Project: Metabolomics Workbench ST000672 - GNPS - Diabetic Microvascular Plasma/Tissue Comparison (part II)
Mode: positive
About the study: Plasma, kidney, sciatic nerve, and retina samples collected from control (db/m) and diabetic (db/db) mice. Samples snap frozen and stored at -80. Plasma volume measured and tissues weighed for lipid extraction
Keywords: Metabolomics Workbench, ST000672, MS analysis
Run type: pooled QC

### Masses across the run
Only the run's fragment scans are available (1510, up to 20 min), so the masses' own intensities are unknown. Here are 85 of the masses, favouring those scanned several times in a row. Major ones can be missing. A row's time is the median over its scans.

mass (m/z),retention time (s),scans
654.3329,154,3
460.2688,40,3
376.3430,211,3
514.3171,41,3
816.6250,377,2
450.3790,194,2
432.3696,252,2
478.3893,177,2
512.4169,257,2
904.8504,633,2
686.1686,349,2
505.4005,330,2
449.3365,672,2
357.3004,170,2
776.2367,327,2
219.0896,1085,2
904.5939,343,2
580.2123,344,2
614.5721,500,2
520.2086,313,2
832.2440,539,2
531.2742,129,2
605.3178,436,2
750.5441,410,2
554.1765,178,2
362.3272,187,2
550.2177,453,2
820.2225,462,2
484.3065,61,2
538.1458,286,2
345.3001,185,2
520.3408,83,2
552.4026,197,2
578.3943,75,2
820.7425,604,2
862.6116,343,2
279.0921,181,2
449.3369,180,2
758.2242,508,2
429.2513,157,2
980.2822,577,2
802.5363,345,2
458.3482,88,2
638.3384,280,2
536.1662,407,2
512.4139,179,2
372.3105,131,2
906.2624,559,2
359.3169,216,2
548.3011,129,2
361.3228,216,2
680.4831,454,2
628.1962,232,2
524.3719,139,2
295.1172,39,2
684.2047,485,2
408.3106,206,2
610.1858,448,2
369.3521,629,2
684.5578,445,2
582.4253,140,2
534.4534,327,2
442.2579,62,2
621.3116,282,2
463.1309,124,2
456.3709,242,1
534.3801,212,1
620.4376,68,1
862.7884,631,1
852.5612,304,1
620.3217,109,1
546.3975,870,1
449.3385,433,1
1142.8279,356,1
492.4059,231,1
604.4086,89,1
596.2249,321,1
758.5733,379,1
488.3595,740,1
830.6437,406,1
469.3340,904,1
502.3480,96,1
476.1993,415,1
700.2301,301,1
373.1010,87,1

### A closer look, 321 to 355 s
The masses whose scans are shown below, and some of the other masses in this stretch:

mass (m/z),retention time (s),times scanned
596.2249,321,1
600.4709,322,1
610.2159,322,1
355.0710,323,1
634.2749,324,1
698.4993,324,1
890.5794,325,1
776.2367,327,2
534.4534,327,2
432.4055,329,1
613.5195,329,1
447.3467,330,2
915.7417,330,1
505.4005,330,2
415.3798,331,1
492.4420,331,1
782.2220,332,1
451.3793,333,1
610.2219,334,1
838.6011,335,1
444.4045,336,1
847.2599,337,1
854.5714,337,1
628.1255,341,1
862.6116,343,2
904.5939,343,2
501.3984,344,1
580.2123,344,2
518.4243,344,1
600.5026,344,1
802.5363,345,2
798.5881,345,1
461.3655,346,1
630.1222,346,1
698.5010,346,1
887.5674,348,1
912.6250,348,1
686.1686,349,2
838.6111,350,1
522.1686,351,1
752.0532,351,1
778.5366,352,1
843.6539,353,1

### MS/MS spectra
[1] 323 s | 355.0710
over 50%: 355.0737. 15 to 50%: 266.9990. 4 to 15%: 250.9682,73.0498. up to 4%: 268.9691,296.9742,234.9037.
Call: Reads as siloxane background ion.

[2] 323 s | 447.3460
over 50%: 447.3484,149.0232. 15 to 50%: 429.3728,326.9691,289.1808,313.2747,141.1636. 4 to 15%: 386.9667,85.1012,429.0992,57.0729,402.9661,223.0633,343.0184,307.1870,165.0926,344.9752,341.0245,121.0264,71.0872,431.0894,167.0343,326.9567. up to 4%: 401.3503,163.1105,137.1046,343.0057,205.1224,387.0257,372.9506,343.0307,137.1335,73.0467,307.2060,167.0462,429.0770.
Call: Ion C28H47O4+, likely [M+H]+ of C28H46O4; structure open. Class: Benzene and substituted derivatives.
Annotated peaks: m/z 85.1012 C6H13+; m/z 141.1636 C10H21+; m/z 149.0232 C8H5O3+; m/z 165.0926 C10H13O2+; m/z 167.0343 C8H7O4+; m/z 289.1808 C18H25O3+ loss of C10H22O; m/z 313.2747 C19H37O3+ loss of C9H10O; m/z 447.3484 C28H47O4+ precursor

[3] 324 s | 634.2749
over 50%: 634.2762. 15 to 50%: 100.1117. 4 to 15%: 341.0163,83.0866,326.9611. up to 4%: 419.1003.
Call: Small ions: 100.1117 C6H14N+, 83.0866 C6H11+.

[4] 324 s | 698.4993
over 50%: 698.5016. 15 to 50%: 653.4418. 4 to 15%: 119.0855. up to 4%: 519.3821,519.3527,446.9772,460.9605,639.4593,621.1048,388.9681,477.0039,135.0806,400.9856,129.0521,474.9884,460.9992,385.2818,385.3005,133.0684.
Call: Losses from the precursor: C2H7N to 653.4418. Small ions: 119.0855 C9H11+.

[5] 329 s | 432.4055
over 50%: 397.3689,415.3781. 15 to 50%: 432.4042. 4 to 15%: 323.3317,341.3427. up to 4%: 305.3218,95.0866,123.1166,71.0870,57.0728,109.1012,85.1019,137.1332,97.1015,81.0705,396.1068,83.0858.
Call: Tentatively the lipid MG 22:0 (C25H50O4, [M+NH4]+).
Annotated peaks: m/z 323.3317 C22H43O+; m/z 341.3427 C22H45O2+ loss of C3H9NO2; m/z 397.3689 C25H49O3+ loss of H2O + NH3; m/z 415.3781 C25H51O4+ loss of NH3; m/z 432.4042 C25H54NO4+ precursor

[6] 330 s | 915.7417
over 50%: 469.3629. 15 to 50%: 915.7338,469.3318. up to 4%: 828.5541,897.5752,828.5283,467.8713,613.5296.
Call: Best ion formula, uncertain: C58H100NaO6+. Another ion of the same compound would help confirm this.

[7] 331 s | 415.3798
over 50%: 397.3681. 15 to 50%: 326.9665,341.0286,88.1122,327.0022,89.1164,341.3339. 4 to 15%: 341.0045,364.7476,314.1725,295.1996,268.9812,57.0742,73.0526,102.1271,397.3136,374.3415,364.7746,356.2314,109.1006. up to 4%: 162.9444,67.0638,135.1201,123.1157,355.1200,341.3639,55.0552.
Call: Elutes with scan 5, and the two masses fit one molecule, C25H50O4, as [M+NH4]+ there and [M+H]+ here. Tentatively the lipid MG 22:0 (C25H50O4, [M+H]+).

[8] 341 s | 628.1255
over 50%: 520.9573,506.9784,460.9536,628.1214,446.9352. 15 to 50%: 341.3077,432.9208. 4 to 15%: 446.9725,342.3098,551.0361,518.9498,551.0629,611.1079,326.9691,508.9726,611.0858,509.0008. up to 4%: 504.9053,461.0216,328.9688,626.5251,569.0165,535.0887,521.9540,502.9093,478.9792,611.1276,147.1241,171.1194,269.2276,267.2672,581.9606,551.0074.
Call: Reads as inorganic or metal-containing ion.

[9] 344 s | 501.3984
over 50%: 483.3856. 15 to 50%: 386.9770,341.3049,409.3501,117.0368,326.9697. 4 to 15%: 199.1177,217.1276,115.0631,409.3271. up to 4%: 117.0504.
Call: Tentative formulas, best first: C32H53O4+ 0.59. If right, neutral C32H52O4, [M+H]+. Assuming C32H53O4+: assigned product ions: 483.3856 C32H51O3+, 409.3501 C29H45O+, 341.3049 C21H41O3+.

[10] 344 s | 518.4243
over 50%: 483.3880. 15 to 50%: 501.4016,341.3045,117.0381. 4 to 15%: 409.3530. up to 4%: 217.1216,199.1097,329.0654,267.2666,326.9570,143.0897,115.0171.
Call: Losses from the precursor: H2O + NH3 to 483.3880. Tentative formulas, best first: C29H60NO4S+ 0.67. Assuming C29H60NO4S+: assigned product ions: 501.4016 C29H57O4S+, 483.3880 C29H55O3S+, 409.3530 C26H49OS+, 341.3045 C21H41O3+, 117.0381 C5H9OS+.

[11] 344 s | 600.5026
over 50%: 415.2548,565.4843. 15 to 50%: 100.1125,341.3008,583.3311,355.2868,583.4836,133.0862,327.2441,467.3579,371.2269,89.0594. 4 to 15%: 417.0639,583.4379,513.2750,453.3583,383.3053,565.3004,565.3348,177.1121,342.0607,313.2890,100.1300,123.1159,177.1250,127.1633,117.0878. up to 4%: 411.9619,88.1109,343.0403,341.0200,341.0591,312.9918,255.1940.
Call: Small ions: 100.1125 C6H14N+, 89.0594 C4H9O2+. Often a marker: 89.0594 (polyethylene glycol unit); isomers are possible.

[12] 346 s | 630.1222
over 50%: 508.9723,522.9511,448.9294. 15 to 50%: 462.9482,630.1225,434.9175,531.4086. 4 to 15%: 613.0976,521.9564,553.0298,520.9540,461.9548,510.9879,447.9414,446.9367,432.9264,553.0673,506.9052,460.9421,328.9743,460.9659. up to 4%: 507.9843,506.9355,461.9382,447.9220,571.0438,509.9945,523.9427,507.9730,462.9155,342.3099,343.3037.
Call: Reads as inorganic or metal-containing ion.

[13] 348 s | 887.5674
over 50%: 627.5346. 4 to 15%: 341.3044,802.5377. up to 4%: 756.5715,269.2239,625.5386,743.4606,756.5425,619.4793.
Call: Tentatively the lipid PI 38:4 (C47H83O13P, [M+H]+).
Annotated peaks: m/z 341.3044 C21H41O3+; m/z 627.5346 C41H71O4+

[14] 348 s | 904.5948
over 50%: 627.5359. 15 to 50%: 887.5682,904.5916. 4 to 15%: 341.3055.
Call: Elutes with scan 13, and the two masses fit one molecule, C47H83O13P, as [M+H]+ there and [M+NH4]+ here. So this ion is probably C47H87NO13P+.
Annotated peaks: m/z 341.3055 C21H41O3+; m/z 627.5359 C41H71O4+; m/z 887.5682 C47H84O13P+ loss of NH3; m/z 904.5916 C47H87NO13P+ precursor

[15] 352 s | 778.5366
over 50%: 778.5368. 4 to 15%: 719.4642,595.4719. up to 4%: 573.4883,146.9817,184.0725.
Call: Best ion formula, uncertain: C42H78NNaO8P+. Class: Glycerophospholipids.
Annotated peaks: m/z 146.9817 C2H5NaO4P+; m/z 719.4642 C39H69NaO8P+ loss of C3H9N; m/z 778.5368 C42H78NNaO8P+ precursor

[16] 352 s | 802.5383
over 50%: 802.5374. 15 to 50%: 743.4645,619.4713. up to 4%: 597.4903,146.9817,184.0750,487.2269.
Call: Probably PC 36:5, C44H78NO8P, as [M+Na]+.
Annotated peaks: m/z 146.9817 C2H5NaO4P+; m/z 743.4645 C41H69NaO8P+ loss of C3H9N; m/z 802.5374 C44H78NNaO8P+ precursor

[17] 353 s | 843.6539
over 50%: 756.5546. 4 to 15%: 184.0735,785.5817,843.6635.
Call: Ion C47H92N2O8P+, likely [M+NH4]+ of C47H88NO8P; structure open.
Annotated peaks: m/z 184.0735 C5H15NO4P+; m/z 756.5546 C42H79NO8P+ loss of C5H13N; m/z 785.5817 C43H82N2O8P+ loss of C4H10; m/z 843.6635 C47H92N2O8P+ precursor

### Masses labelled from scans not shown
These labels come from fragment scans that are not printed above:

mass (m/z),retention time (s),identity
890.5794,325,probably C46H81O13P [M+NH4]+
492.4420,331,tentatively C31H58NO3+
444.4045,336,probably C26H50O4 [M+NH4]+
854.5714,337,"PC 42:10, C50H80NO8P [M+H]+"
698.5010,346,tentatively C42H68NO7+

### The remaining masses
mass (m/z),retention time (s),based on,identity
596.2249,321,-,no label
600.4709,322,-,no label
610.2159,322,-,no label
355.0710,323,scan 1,probably a siloxane background ion
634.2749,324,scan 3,no label
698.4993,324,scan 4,no label
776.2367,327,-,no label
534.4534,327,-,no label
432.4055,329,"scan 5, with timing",probably [M+NH4]+ of the molecule that gives 415.3798 (tentatively MG 22:0)
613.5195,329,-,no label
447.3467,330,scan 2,probably C28H46O4 [M+H]+
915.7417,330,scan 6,tentatively C58H100NaO6+
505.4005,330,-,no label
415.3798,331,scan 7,"tentatively MG 22:0, C25H50O4 [M+H]+"
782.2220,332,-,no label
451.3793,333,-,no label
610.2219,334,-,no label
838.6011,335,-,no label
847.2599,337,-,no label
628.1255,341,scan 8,probably an inorganic or metal-containing ion
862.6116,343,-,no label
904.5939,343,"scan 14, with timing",probably [M+NH4]+ of the molecule that gives 887.5674 (tentatively PI 38:4)
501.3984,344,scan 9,no label
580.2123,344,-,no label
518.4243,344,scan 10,no label
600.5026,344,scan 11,no label
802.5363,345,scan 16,"likely PC 36:5, C44H78NO8P [M+Na]+"
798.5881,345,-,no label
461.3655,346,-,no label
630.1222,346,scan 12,probably an inorganic or metal-containing ion
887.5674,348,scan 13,"tentatively PI 38:4, C47H83O13P [M+H]+"
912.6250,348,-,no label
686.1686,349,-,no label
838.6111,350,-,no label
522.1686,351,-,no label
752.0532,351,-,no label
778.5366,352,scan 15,tentatively C42H78NNaO8P+
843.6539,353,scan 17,probably C47H88NO8P [M+NH4]+

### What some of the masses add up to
- At 331 s, 2 masses probably come from one molecule, tentatively MG 22:0 (C25H50O4): 415.3798 [M+H]+ and 432.4055 [M+NH4]+.
- At 348 s, 2 masses probably come from one molecule, tentatively PI 38:4 (C47H83O13P): 887.5674 [M+H]+ and 904.5939 [M+NH4]+.